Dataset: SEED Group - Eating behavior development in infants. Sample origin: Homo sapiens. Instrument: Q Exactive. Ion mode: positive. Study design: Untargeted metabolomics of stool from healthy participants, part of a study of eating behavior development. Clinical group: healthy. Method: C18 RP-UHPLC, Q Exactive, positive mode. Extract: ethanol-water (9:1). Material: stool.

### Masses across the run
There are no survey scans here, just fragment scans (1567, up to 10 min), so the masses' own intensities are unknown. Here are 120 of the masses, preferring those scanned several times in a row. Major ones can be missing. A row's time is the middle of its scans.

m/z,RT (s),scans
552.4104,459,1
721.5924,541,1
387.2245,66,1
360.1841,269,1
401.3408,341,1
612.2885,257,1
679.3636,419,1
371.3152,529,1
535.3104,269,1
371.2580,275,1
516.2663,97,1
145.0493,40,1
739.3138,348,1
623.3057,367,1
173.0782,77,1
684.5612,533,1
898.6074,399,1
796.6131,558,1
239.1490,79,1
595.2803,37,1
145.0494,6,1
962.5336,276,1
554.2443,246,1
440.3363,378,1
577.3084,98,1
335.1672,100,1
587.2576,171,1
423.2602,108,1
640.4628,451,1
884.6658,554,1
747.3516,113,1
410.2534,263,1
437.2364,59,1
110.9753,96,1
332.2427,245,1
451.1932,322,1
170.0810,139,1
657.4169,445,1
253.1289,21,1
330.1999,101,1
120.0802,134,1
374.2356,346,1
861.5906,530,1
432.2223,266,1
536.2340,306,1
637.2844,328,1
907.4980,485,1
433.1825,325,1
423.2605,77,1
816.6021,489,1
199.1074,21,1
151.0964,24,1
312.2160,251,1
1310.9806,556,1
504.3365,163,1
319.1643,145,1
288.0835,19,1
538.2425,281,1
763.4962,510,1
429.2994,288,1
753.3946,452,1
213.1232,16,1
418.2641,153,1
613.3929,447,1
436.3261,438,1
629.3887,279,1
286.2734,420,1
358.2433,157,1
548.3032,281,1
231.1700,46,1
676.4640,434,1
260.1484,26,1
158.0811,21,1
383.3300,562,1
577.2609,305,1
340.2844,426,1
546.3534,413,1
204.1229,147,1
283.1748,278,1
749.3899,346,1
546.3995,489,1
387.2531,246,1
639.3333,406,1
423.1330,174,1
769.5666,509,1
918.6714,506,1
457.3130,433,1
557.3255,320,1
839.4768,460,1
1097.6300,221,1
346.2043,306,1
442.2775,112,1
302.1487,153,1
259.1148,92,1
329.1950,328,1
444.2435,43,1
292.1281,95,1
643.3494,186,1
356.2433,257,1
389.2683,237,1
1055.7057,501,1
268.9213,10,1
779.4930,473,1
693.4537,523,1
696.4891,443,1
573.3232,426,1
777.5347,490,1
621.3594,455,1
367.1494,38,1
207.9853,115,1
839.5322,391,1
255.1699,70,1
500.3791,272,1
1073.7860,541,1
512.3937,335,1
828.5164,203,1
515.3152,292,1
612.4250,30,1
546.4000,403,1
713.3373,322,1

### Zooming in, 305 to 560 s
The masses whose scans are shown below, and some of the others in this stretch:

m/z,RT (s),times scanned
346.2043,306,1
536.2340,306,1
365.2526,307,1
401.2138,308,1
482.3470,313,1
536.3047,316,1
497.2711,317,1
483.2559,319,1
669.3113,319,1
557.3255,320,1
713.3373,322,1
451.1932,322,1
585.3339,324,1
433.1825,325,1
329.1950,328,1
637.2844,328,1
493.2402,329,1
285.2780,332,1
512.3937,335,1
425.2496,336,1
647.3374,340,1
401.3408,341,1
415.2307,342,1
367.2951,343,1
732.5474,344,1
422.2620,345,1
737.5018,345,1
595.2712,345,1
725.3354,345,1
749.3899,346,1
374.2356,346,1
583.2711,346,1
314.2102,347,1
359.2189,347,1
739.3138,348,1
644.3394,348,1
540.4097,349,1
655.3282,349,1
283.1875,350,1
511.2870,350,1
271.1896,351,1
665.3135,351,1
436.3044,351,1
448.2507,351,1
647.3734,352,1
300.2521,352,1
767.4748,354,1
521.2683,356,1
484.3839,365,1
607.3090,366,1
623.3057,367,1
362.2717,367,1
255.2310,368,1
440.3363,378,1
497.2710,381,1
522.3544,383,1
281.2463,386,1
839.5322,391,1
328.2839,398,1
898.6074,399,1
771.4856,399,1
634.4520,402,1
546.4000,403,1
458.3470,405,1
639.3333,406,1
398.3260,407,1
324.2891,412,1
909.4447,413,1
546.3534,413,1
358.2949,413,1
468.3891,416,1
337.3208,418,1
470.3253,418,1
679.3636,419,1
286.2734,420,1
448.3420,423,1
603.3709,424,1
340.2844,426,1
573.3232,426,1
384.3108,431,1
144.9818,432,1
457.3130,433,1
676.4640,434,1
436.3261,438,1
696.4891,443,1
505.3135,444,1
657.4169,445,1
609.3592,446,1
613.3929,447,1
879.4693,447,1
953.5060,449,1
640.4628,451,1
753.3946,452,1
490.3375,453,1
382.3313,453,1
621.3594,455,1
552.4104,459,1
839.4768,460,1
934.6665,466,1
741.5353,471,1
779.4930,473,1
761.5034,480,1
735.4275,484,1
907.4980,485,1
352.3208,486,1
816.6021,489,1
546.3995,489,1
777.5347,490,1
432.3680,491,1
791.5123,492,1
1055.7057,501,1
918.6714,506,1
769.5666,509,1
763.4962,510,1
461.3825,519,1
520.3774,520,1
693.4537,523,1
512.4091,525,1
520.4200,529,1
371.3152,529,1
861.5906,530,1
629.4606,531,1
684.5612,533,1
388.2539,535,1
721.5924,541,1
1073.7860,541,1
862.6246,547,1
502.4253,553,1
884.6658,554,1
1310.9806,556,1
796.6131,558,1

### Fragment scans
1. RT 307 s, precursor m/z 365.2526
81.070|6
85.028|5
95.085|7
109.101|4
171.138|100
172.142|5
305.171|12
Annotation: Likely formula C18H36O7 ([M+H]+, ion C18H37O7+).
Peak assignments: 81.070: C6H9+ | 85.028: C4H5O2+ | 95.085: C7H11+ | 109.101: C8H13+ | 171.138: C10H19O2+ (loss of C8H18O5)
Possible structures for C18H36O7 [M+H]+ (probability): CCCCCCCC(=O)OCCOCCOCCOCCOCCO (0.18) | CCCCC(CC)C(=O)OCCOCCOCCOCCOCCO (0.16) | none of these (0.66)

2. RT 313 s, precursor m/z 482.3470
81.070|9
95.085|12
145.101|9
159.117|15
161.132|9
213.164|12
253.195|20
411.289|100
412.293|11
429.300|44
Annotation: Level 3: related to the [M+NH4]+ ion of trihydroxycholestanoic acid, CC(CCCC(C)C1CCC2C3C(O)CC4CC(O)CCC4(C)C3CC(O)C12C)C(=O)O, with +O -H2 (+13.9793 Da). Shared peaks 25, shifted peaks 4. That gives C27H44O6 ([M+NH4]+). Probably CH2 oxidized to a carbonyl; the site is not known. The link is tentative.
Peak assignments: 81.070: C6H9+ | 95.085: C7H11+ | 145.101: C11H13+ | 159.117: C12H15+ | 161.132: C12H17+ | 213.164: C16H21+ | 253.195: C19H25+ | 411.289: C27H39O3+ | 429.300: C27H41O4+ (loss of 2 H2O + NH3)

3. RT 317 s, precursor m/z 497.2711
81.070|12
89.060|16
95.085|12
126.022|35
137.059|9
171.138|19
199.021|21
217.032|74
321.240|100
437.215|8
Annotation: Likely formula C24H42O9 ([M+Na]+, ion C24H42NaO9+).
Peak assignments: 81.070: C6H9+ | 89.060: C4H9O2+ | 95.085: C7H11+ | 137.059: C8H9O2+ | 171.138: C10H19O2+ | 199.021: C6H8NaO6+ | 217.032: C6H10NaO7+ | 321.240: C18H34NaO3+ (loss of C6H8O6) | 437.215: C21H34NaO8+ (loss of C3H8O)

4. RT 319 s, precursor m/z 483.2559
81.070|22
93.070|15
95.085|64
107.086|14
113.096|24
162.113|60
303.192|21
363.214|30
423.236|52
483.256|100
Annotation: Ion formula probably C23H40NaO9+. This ion alone may not settle the call.
Peak assignments: 81.070: C6H9+ | 93.070: C7H9+ | 95.085: C7H11+ | 107.086: C8H11+ | 113.096: C7H13O+ | 303.192: C17H28NaO3+ (loss of C6H12O6) | 363.214: C19H32NaO5+ (loss of C4H8O4) | 423.236: C21H36NaO7+ (loss of C2H4O2) | 483.256: C23H40NaO9+ (precursor)

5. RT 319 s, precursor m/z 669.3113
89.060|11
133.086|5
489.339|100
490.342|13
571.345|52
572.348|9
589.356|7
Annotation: Ion formula probably C28H54NaO14S+.
Peak assignments: 89.060: C4H9O2+ | 571.345: C28H52NaO10+ (loss of H2O4S) | 589.356: C28H54NaO11+ (loss of SO3)

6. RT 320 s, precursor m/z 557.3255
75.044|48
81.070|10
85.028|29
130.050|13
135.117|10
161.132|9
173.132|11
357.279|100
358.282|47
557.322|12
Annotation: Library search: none. Candidate ion formulas, none certain: C28H49N2O7S+, score 0.15. Small ions: 173.132 C13H17+, 161.132 C12H17+, 135.117 C10H15+, 130.050 C5H8NO3+, 85.028 C4H5O2+, 81.070 C6H9+, 75.044 C3H7O2+.

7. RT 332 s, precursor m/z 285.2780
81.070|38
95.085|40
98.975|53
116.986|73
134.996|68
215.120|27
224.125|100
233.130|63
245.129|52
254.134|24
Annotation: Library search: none. No confident formula. Small ions: 81.070 C6H9+.

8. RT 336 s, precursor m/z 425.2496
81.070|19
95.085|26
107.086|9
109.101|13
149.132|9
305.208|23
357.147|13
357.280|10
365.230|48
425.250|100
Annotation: Likely formula C21H38O7 ([M+Na]+, ion C21H38NaO7+).
Peak assignments: 81.070: C6H9+ | 95.085: C7H11+ | 107.086: C8H11+ | 109.101: C8H13+ | 149.132: C11H17+ | 305.208: C17H30NaO3+ (loss of C4H8O4) | 365.230: C19H34NaO5+ (loss of C2H4O2) | 425.250: C21H38NaO7+ (precursor)

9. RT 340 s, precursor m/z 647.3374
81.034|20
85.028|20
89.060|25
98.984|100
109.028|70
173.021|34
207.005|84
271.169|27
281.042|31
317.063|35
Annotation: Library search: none. Candidate ion formulas, none certain: C33H52NaO11+, score 0.12. Small ions: 109.028 C6H5O2+, 89.060 C4H9O2+, 85.028 C4H5O2+, 81.034 C5H5O+.

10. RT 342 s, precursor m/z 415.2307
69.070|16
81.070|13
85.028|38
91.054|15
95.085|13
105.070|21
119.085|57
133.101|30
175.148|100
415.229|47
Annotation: Likely formula C21H34O8 ([M+H]+, ion C21H35O8+).
Peak assignments: 69.070: C5H9+ | 81.070: C6H9+ | 85.028: C4H5O2+ | 91.054: C7H7+ | 95.085: C7H11+ | 105.070: C8H9+ | 119.085: C9H11+ | 175.148: C13H19+ | 415.229: C21H35O8+ (precursor)
Possible structures for C21H34O8 [M+H]+ (probability): CC(=O)OC(C)C=CC1=C(C)CC(OC2OC(CO)C(O)C(O)C2O)CC1(C)C (in silico) (0.11) | none of these (0.89)

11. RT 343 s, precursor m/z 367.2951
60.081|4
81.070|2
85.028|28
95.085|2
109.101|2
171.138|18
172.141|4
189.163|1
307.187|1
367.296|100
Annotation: Ion formula probably C21H39N2O3+.
Peak assignments: 60.081: C3H10N+ | 81.070: C6H9+ | 85.028: C4H5O2+ | 95.085: C7H11+ | 109.101: C8H13+ | 171.138: C10H19O2+ (loss of C11H20N2O) | 189.163: C14H21+ (loss of C7H18N2O3) | 367.296: C21H39N2O3+ (precursor)

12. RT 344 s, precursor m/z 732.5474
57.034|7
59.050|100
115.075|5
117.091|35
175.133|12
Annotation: [M+NH4]+ of C36H74O13: PPG (12), CC(O)COC(C)COC(C)COC(C)COC(C)COC(C)COC(C)COC(C)COC(C)COC(C)COC(C)COC(C)CO. Class: Organooxygen compounds.
Peak assignments: 57.034: C3H5O+ | 59.050: C3H7O+ | 115.075: C6H11O2+ | 117.091: C6H13O2+ | 175.133: C9H19O3+
Possible structures for C36H74O13 [M+NH4]+ (probability): PPG (12), CC(O)COC(C)COC(C)COC(C)COC(C)COC(C)COC(C)COC(C)COC(C)COC(C)COC(C)COC(C)CO (0.95) | none of these (0.05)

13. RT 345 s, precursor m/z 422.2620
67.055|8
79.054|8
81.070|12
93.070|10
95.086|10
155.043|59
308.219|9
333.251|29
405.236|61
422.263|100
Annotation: Tentatively CCCCCCCCCCCCCC(=O)NCC(=O)NC(CC(N)=O)C(=O)O or a related isomer (C20H37N3O5, [M+Na]+). Class: Carboxylic acids and derivatives.
Peak assignments: 67.055: C5H7+ | 79.054: C6H7+ | 81.070: C6H9+ | 93.070: C7H9+ | 95.086: C7H11+ | 155.043: C4H8N2NaO3+ | 333.251: C18H34N2NaO2+ (loss of C2H3NO3) | 405.236: C20H34N2NaO5+ (loss of NH3) | 422.263: C20H37N3NaO5+ (precursor)
Possible structures for C20H37N3O5 [M+Na]+ (probability): CCCCCCCCCCCCCC(=O)NCC(=O)NC(CC(N)=O)C(=O)O (0.12) | none of these (0.88)

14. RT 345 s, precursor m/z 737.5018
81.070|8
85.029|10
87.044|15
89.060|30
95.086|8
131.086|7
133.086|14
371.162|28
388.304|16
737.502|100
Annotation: Elutes with scan 12, and together they fit one molecule, C36H74O13, as [M+NH4]+ there and [M+Na]+ here. [M+Na]+ of C36H74O13, probably PPG (12), CC(O)COC(C)COC(C)COC(C)COC(C)COC(C)COC(C)COC(C)COC(C)COC(C)COC(C)COC(C)CO. This ion alone may not settle the call.
Peak assignments: 81.070: C6H9+ | 85.029: C4H5O2+ | 87.044: C4H7O2+ | 89.060: C4H9O2+ (piece *COC(C)CO) | 95.086: C7H11+ | 131.086: C10H11+ | 737.502: C36H74NaO13+ (precursor)

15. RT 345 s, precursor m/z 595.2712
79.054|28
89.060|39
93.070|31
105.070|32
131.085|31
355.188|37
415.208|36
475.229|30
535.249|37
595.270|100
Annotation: Ion formula probably C28H44NaO12+. This ion alone may not settle the call.
Peak assignments: 79.054: C6H7+ | 89.060: C4H9O2+ | 93.070: C7H9+ | 105.070: C8H9+ | 131.085: C10H11+ | 355.188: C20H28NaO4+ | 415.208: C22H32NaO6+ (loss of C6H12O6) | 475.229: C24H36NaO8+ (loss of C4H8O4) | 535.249: C26H40NaO10+ (loss of C2H4O2) | 595.270: C28H44NaO12+ (precursor)

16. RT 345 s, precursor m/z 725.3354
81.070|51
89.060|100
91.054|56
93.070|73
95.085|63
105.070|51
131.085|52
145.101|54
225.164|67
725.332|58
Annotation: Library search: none. Candidate ion formulas, none certain: C36H53O15+, score 0.61; C29H58O18P+, score 0.17. Top candidate: [M+H]+ of C36H52O15. If C36H53O15+: fragment formulas: 225.164 C17H21+, 145.101 C11H13+, 131.085 C10H11+, 105.070 C8H9+, 95.085 C7H11+, 93.070 C7H9+, 91.054 C7H7+, 89.060 C4H9O2+, 81.070 C6H9+.

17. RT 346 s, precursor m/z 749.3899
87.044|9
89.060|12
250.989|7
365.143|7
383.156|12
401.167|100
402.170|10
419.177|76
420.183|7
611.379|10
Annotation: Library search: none. No confident formula. Small ions: 89.060 C4H9O2+, 87.044 C4H7O2+.

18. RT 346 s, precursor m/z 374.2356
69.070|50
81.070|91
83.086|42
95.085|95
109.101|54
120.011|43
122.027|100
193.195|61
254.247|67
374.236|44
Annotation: Likely formula C19H35NO4S ([M+H]+, ion C19H36NO4S+).
Peak assignments: 69.070: C5H9+ | 81.070: C6H9+ | 83.086: C6H11+ | 95.085: C7H11+ | 109.101: C8H13+ | 120.011: C3H6NO2S+ | 122.027: C3H8NO2S+ | 193.195: C14H25+ (loss of C5H11NO4S) | 254.247: C16H32NO+ (loss of C3H4O3S) | 374.236: C19H36NO4S+ (precursor)
Possible structures for C19H35NO4S [M+H]+ (probability): CCCCCCC=CCCCCCC(CC(=O)O)SCC(N)C(=O)O (in silico) (0.10) | none of these (0.90)

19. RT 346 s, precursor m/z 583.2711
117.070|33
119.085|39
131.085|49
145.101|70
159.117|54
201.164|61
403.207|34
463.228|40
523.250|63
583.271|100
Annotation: Likely formula C27H44O12 ([M+Na]+, ion C27H44NaO12+). This ion alone may not settle the call.
Peak assignments: 117.070: C9H9+ | 119.085: C9H11+ | 131.085: C10H11+ | 145.101: C11H13+ | 159.117: C12H15+ | 201.164: C15H21+ | 403.207: C21H32NaO6+ (loss of C6H12O6) | 463.228: C23H36NaO8+ (loss of C4H8O4) | 523.250: C25H40NaO10+ (loss of C2H4O2) | 583.271: C27H44NaO12+ (precursor)

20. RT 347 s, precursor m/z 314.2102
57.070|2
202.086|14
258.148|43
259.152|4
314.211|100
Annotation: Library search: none. Candidate ion formulas, none certain: C20H28NO2+, score 0.77. Top candidate: [M+H]+ of C20H27NO2. If C20H28NO2+: fragment formulas: 258.148 C16H20NO2+, 202.086 C12H12NO2+, 57.070 C4H9+. Losses from the precursor: C4H8 to 258.148.

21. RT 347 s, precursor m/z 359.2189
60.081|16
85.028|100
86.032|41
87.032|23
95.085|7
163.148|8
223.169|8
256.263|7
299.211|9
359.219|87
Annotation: Likely formula C20H32O4 ([M+Na]+, ion C20H32NaO4+). This scan alone may not settle the call.
Peak assignments: 85.028: C4H5O2+ | 95.085: C7H11+ | 163.148: C12H19+ (loss of C8H13NaO4) | 223.169: C14H23O2+ (loss of C6H9NaO2) | 359.219: C20H32NaO4+ (precursor)

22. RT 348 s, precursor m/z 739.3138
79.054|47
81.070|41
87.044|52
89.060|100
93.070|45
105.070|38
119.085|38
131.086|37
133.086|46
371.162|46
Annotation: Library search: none. Candidate ion formulas, none certain: C29H56O19P+, score 0.76; C34H52NaO16+, score 0.22. Top candidate: [M+H]+ of C29H55O19P. If C29H56O19P+: fragment formulas: 371.162 C18H28O6P+, 131.086 C10H11+, 119.085 C9H11+, 105.070 C8H9+, 93.070 C7H9+, 89.060 C4H9O2+, 87.044 C4H7O2+, 81.070 C6H9+, 79.054 C6H7+.

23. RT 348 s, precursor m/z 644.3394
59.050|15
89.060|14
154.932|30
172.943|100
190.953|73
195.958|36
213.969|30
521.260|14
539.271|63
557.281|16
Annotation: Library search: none. No confident formula. Small ions: 89.060 C4H9O2+, 59.050 C3H7O+.

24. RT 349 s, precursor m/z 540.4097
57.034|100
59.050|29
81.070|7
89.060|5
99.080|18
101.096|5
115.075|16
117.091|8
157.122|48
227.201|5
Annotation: Likely formula C27H54O9 ([M+NH4]+, ion C27H58NO9+).
Peak assignments: 57.034: C3H5O+ | 59.050: C3H7O+ | 81.070: C6H9+ | 89.060: C4H9O2+ | 99.080: C6H11O+ | 101.096: C6H13O+ | 115.075: C6H11O2+ | 117.091: C6H13O2+ | 157.122: C9H17O2+ | 227.201: C14H27O2+
Possible structures for C27H54O9 [M+NH4]+ (probability): C=CCOCC(C)OCC(C)OCC(C)OCC(C)OCC(C)OCC(C)OCC(C)OCC(C)O (in silico) (0.19) | C=CCOC(C)COC(C)COC(C)COC(C)COC(C)COC(C)COC(C)COC(C)CO (in silico) (0.03) | none of these (0.78)

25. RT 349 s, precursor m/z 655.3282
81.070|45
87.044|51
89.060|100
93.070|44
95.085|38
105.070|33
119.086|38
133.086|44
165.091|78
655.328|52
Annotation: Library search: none. Candidate ion formulas, none certain: C33H51O13+, score 0.14. Small ions: 119.086 C9H11+, 105.070 C8H9+, 95.085 C7H11+, 93.070 C7H9+, 89.060 C4H9O2+, 87.044 C4H7O2+, 81.070 C6H9+.

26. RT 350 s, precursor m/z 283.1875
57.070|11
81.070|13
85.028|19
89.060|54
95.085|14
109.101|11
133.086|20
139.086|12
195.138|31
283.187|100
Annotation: Likely formula C14H28O4 ([M+Na]+, ion C14H28NaO4+).
Peak assignments: 57.070: C4H9+ | 81.070: C6H9+ | 85.028: C4H5O2+ | 95.085: C7H11+ | 109.101: C8H13+ | 195.138: C12H19O2+ | 283.187: C14H28NaO4+ (precursor)

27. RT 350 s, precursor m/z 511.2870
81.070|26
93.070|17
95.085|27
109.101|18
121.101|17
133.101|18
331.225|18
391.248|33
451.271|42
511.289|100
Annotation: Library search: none. Candidate ion formulas, none certain: C27H43O9+, score 0.22. Losses from the precursor: C6H12O6 to 331.225. Small ions: 121.101 C9H13+, 109.101 C8H13+, 95.085 C7H11+, 93.070 C7H9+, 81.070 C6H9+.

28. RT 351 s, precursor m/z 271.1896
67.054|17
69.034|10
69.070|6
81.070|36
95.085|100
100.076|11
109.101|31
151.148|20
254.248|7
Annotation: Likely formula C15H26O4 ([M+H]+, ion C15H27O4+).
Peak assignments: 67.054: C5H7+ | 69.034: C4H5O+ | 69.070: C5H9+ | 81.070: C6H9+ (loss of C9H18O4) | 95.085: C7H11+ (loss of C8H16O4) | 109.101: C8H13+ (loss of C7H14O4) | 151.148: C11H19+ (loss of C4H8O4)

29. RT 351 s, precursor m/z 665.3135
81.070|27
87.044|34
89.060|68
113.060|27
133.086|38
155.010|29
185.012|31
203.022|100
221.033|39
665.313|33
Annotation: Likely formula C32H50O13 ([M+Na]+, ion C32H50NaO13+). This ion alone may not settle the call.
Peak assignments: 81.070: C6H9+ | 87.044: C4H7O2+ | 89.060: C4H9O2+ | 113.060: C6H9O2+ | 665.313: C32H50NaO13+ (precursor)

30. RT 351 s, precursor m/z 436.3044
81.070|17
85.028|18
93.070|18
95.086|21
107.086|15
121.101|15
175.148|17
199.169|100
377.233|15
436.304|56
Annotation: Tentatively the lipid CAR 18:4;O (C25H41NO5, [M+H]+).
Peak assignments: 81.070: C6H9+ | 85.028: C4H5O2+ | 93.070: C7H9+ | 95.086: C7H11+ | 107.086: C8H11+ | 121.101: C9H13+ | 175.148: C13H19+ | 199.169: C12H23O2+ | 377.233: C22H33O5+ (loss of C3H9N) | 436.304: C25H42NO5+ (precursor)

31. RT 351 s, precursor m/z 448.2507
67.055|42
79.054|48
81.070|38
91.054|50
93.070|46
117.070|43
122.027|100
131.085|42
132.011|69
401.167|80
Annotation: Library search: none. No confident formula. Small ions: 131.085 C10H11+, 117.070 C9H9+, 93.070 C7H9+, 91.054 C7H7+, 81.070 C6H9+, 79.054 C6H7+, 67.055 C5H7+.

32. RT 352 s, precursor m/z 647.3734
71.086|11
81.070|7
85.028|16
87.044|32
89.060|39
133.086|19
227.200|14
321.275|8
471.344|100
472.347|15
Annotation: Likely formula C34H56O10 ([M+Na]+, ion C34H56NaO10+).
Peak assignments: 71.086: C5H11+ | 81.070: C6H9+ | 85.028: C4H5O2+ | 87.044: C4H7O2+ | 227.200: C14H27O2+ | 321.275: C19H38NaO2+ | 471.344: C28H48NaO4+ (loss of C6H8O6)

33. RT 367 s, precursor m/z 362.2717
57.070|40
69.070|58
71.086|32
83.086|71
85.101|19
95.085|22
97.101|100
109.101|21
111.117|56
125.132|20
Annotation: Likely formula C19H39NO3S ([M+H]+, ion C19H40NO3S+). Class: Carboxylic acids and derivatives.
Peak assignments: 57.070: C4H9+ | 69.070: C5H9+ | 71.086: C5H11+ | 83.086: C6H11+ | 85.101: C6H13+ | 95.085: C7H11+ | 97.101: C7H13+ | 109.101: C8H13+ | 111.117: C8H15+ | 125.132: C9H17+

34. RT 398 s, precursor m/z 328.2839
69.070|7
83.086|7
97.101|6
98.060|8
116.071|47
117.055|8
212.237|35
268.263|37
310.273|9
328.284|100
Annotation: Composition C19H38NO3+; not identified further.
Peak assignments: 69.070: C5H9+ | 83.086: C6H11+ | 97.101: C7H13+ | 98.060: C5H8NO+ | 116.071: C5H10NO2+ | 117.055: C5H9O3+ | 212.237: C14H30N+ (loss of C5H8O3) | 268.263: C17H34NO+ (loss of C2H4O2) | 310.273: C19H36NO2+ (loss of H2O) | 328.284: C19H38NO3+ (precursor)

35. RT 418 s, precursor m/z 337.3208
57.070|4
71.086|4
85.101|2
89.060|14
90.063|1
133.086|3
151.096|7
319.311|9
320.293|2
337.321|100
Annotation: Ion formula probably C21H41N2O+.

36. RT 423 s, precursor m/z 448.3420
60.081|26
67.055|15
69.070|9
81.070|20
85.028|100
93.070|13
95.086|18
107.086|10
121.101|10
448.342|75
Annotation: C27H45NO4, seen as [M+H]+: CAR 20:4.
Peak assignments: 60.081: C3H10N+ | 67.055: C5H7+ | 69.070: C5H9+ | 81.070: C6H9+ | 85.028: C4H5O2+ | 93.070: C7H9+ | 95.086: C7H11+ | 107.086: C8H11+ | 121.101: C9H13+ | 448.342: C27H46NO4+ (precursor)

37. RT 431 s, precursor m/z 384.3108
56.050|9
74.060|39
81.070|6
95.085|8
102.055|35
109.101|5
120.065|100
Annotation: Composition C22H42NO4+; not identified further.
Peak assignments: 56.050: C3H6N+ | 74.060: C3H8NO+ | 81.070: C6H9+ | 95.085: C7H11+ | 102.055: C4H8NO2+ | 109.101: C8H13+ | 120.065: C4H10NO3+

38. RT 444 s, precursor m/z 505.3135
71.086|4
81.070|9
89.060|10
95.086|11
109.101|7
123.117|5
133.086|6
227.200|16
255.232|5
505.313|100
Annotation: Composition C27H46NaO7+; not identified further. This ion alone may not settle the call.
Peak assignments: 71.086: C5H11+ | 81.070: C6H9+ | 95.086: C7H11+ | 109.101: C8H13+ | 123.117: C9H15+ | 227.200: C14H27O2+ | 255.232: C16H31O2+ | 505.313: C27H46NaO7+ (precursor)

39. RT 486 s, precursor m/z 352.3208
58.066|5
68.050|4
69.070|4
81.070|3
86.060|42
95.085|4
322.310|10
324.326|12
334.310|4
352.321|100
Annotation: Likely formula C22H41NO2 ([M+H]+, ion C22H42NO2+).
Peak assignments: 58.066: C3H8N+ | 68.050: C4H6N+ | 69.070: C5H9+ | 81.070: C6H9+ | 86.060: C4H8NO+ | 95.085: C7H11+ | 322.310: C21H40NO+ (loss of CH2O) | 324.326: C21H42NO+ (loss of CO) | 334.310: C22H40NO+ (loss of H2O) | 352.321: C22H42NO2+ (precursor)

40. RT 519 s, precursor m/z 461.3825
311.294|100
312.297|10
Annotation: Likely formula C26H52O6 ([M+H]+, ion C26H53O6+).
Peak assignments: 311.294: C20H39O2+ (loss of C6H14O4)
Possible structures for C26H52O6 [M+H]+ (probability): 2-[2-[2-(2-hydroxyethoxy)ethoxy]ethoxy]ethyl octadecanoate, CCCCCCCCCCCCCCCCCC(=O)OCCOCCOCCOCCO (0.42) | none of these (0.58)

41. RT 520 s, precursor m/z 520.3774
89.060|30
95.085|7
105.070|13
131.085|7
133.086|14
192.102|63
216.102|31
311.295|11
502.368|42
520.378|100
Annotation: Ion formula probably C34H50NO3+.
Peak assignments: 95.085: C7H11+ | 105.070: C8H9+ | 131.085: C10H11+ | 192.102: C11H14NO2+ | 216.102: C13H14NO2+ | 311.295: C20H39O2+ | 502.368: C34H48NO2+ (loss of H2O) | 520.378: C34H50NO3+ (precursor)

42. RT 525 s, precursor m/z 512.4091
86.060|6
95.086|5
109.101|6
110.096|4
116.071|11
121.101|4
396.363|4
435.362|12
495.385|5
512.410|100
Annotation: Composition C33H54NO3+; not identified further.
Peak assignments: 86.060: C4H8NO+ | 95.086: C7H11+ | 109.101: C8H13+ | 110.096: C7H12N+ | 116.071: C5H10NO2+ | 121.101: C9H13+ | 396.363: C28H46N+ (loss of C5H8O3) | 435.362: C31H47O+ (loss of C2H7NO2) | 495.385: C33H51O3+ (loss of NH3) | 512.410: C33H54NO3+ (precursor)

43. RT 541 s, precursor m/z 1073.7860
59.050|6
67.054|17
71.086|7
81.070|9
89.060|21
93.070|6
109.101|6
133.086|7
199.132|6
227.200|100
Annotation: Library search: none. No confident formula. Small ions: 109.101 C8H13+, 93.070 C7H9+, 89.060 C4H9O2+, 81.070 C6H9+, 71.086 C5H11+, 67.054 C5H7+, 59.050 C3H7O+.

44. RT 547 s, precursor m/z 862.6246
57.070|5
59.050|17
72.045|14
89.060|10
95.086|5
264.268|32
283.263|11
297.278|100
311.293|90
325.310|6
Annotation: Ion formula probably C46H88NO13+.
Peak assignments: 57.070: C4H9+ | 59.050: C3H7O+ | 72.045: C3H6NO+ | 95.086: C7H11+ | 264.268: C18H34N+ | 283.263: C18H35O2+ | 297.278: C19H37O2+ | 311.293: C20H39O2+ | 325.310: C21H41O2+

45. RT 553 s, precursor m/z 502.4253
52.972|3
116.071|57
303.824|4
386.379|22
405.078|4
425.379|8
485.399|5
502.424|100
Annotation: Ion formula probably C32H56NO3+.
Peak assignments: 116.071: C5H10NO2+ | 386.379: C27H48N+ (loss of C5H8O3) | 425.379: C30H49O+ (loss of C2H7NO2) | 485.399: C32H53O3+ (loss of NH3) | 502.424: C32H56NO3+ (precursor)

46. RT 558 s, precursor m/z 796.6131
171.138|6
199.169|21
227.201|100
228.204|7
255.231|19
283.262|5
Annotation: Likely formula C42H82O12 ([M+NH4]+, ion C42H86NO12+).
Peak assignments: 171.138: C10H19O2+ | 199.169: C12H23O2+ | 227.201: C14H27O2+ | 255.231: C16H31O2+ | 283.262: C18H35O2+
Possible structures for C42H82O12 [M+NH4]+ (probability): CCCCCCCCCCCC(=O)OCCOCCOCCOCCOCCOCCOCCOCCOCCOC(=O)CCCCCCCCCCC (0.44) | CCCCCCCCCCCCCC(=O)OCCOCCOCCOCCOCCOCCOCCOCCOCCOC(=O)CCCCCCCCC (in silico) (0.06) | none of these (0.50)

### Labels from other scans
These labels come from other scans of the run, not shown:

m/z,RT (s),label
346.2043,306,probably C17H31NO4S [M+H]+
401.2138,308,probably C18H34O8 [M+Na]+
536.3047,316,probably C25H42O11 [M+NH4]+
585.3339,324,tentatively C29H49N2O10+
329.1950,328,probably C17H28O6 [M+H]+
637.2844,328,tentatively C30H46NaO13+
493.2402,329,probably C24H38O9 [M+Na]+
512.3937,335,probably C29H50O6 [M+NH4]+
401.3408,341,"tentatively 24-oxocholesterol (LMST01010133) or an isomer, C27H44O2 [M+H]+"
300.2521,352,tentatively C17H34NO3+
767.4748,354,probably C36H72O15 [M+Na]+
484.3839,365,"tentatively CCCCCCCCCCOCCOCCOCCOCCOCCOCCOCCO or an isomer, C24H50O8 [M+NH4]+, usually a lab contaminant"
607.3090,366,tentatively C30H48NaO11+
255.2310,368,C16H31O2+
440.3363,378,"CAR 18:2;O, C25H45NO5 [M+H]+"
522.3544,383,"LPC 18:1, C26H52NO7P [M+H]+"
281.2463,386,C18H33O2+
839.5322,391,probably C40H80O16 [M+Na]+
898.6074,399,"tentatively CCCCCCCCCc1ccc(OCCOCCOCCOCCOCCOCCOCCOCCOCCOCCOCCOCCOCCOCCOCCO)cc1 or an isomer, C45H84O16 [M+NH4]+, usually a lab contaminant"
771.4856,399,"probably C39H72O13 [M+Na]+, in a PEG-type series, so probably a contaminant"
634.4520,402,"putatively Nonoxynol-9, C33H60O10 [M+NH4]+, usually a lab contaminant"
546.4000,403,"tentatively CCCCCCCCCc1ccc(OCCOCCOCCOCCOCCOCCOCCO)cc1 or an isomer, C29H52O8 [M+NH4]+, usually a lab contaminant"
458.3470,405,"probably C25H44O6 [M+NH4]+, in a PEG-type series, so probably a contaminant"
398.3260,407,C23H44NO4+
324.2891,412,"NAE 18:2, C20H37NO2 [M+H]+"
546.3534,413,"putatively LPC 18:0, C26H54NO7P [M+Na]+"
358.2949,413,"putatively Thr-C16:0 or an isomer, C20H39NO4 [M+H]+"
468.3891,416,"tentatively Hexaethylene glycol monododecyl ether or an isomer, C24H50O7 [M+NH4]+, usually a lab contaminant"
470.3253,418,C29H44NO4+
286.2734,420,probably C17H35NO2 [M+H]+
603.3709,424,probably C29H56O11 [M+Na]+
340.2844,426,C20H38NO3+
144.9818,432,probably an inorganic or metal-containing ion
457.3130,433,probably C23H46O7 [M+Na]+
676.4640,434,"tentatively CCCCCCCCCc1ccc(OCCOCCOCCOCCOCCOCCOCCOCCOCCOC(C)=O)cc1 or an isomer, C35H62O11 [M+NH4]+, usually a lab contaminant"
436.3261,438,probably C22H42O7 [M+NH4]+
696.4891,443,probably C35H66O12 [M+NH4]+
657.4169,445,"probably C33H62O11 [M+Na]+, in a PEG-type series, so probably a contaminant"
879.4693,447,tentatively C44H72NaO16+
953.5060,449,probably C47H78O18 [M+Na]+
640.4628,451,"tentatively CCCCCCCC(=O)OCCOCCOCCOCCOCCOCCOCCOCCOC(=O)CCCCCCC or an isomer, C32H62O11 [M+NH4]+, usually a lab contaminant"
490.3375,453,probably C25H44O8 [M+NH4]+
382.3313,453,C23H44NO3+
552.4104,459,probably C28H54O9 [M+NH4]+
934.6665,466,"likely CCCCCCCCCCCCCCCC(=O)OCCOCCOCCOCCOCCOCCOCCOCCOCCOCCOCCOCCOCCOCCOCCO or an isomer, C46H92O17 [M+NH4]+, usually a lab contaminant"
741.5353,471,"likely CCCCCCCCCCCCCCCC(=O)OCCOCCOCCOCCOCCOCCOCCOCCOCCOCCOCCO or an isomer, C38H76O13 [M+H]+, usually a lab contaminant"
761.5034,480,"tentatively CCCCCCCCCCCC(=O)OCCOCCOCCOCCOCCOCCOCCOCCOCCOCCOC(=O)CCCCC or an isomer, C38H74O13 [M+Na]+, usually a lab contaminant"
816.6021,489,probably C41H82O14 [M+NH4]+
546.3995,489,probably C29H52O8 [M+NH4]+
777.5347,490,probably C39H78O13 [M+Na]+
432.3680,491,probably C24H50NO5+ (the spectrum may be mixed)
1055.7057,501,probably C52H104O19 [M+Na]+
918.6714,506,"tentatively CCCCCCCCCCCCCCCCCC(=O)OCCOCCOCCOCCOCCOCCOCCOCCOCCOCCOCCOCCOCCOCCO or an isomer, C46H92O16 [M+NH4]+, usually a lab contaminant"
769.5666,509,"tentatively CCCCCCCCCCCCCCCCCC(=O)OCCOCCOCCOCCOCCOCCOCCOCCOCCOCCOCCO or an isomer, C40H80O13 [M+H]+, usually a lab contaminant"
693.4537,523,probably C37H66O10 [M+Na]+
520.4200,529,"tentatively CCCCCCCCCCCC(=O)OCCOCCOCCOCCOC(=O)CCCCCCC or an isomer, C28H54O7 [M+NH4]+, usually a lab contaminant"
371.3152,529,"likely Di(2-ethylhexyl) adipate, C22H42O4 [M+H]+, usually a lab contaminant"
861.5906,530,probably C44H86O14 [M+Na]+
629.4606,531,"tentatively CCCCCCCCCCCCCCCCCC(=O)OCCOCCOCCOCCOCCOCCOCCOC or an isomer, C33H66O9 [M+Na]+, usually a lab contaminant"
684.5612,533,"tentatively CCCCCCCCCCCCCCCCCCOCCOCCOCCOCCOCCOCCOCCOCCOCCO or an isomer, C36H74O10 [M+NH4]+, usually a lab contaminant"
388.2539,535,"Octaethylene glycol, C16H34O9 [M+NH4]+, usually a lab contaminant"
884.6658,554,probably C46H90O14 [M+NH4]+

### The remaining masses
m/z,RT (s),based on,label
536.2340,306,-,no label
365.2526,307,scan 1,probably C18H36O7 [M+H]+
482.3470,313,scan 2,probably C27H44O6 [M+NH4]+
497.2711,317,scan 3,probably C24H42O9 [M+Na]+
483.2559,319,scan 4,tentatively C23H40NaO9+
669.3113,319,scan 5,tentatively C28H54NaO14S+
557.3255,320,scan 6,no label
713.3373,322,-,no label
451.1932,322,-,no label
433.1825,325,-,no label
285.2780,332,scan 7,no label
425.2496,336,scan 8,probably C21H38O7 [M+Na]+
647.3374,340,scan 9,no label
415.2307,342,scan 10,probably C21H34O8 [M+H]+
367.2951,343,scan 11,tentatively C21H39N2O3+
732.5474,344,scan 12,"PPG (12), C36H74O13 [M+NH4]+, usually a lab contaminant"
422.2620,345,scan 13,"tentatively CCCCCCCCCCCCCC(=O)NCC(=O)NC(CC(N)=O)C(=O)O or an isomer, C20H37N3O5 [M+Na]+"
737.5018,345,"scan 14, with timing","probably [M+Na]+ of the molecule that gives 732.5474 (PPG (12)), usually a lab contaminant"
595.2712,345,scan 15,tentatively C28H44NaO12+
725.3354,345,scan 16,no label
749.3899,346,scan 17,no label
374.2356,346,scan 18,probably C19H35NO4S [M+H]+
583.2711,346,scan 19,probably C27H44O12 [M+Na]+
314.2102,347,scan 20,no label
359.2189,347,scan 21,probably C20H32O4 [M+Na]+
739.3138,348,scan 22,no label
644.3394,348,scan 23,no label
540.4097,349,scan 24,probably C27H54O9 [M+NH4]+
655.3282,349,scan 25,no label
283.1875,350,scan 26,probably C14H28O4 [M+Na]+
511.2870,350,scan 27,no label
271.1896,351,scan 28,probably C15H26O4 [M+H]+
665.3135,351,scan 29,probably C32H50O13 [M+Na]+
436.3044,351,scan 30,"tentatively CAR 18:4;O, C25H41NO5 [M+H]+"
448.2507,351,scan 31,no label
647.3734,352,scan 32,probably C34H56O10 [M+Na]+
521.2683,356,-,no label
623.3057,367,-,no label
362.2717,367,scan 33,probably C19H39NO3S [M+H]+
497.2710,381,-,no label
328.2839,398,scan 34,C19H38NO3+
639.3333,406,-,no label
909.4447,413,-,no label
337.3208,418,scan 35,tentatively C21H41N2O+
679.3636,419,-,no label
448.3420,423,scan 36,"putatively CAR 20:4, C27H45NO4 [M+H]+"
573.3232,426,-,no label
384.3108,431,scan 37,C22H42NO4+
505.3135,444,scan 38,probably C27H46NaO7+
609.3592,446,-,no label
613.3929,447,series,"likely an ethoxylated polymer, in a series with steps of C2H4O"
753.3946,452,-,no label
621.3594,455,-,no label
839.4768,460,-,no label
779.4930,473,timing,"probably [M+K]+ of the molecule that gives 741.5353 (C38H76O13), usually a lab contaminant"
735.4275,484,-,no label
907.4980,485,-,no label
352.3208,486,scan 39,probably C22H41NO2 [M+H]+
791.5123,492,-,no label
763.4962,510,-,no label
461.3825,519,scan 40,probably C26H52O6 [M+H]+
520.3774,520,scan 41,tentatively C34H50NO3+
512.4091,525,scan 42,C33H54NO3+
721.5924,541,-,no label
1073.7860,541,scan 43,no label
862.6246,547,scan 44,tentatively C46H88NO13+
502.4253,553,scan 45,tentatively C32H56NO3+
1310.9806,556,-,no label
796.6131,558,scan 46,probably C42H82O12 [M+NH4]+

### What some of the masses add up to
- At 344 s, 2 masses probably come from one molecule, PPG (12) (C36H74O13), usually a lab contaminant: 732.5474 [M+NH4]+ and 737.5018 [M+Na]+.
- At 471 s, 2 masses probably come from one molecule, likely CCCCCCCCCCCCCCCC(=O)OCCOCCOCCOCCOCCOCCOCCOCCOCCOCCOCCO or an isomer (C38H76O13), usually a lab contaminant: 741.5353 [M+H]+ and 779.4930 [M+K]+.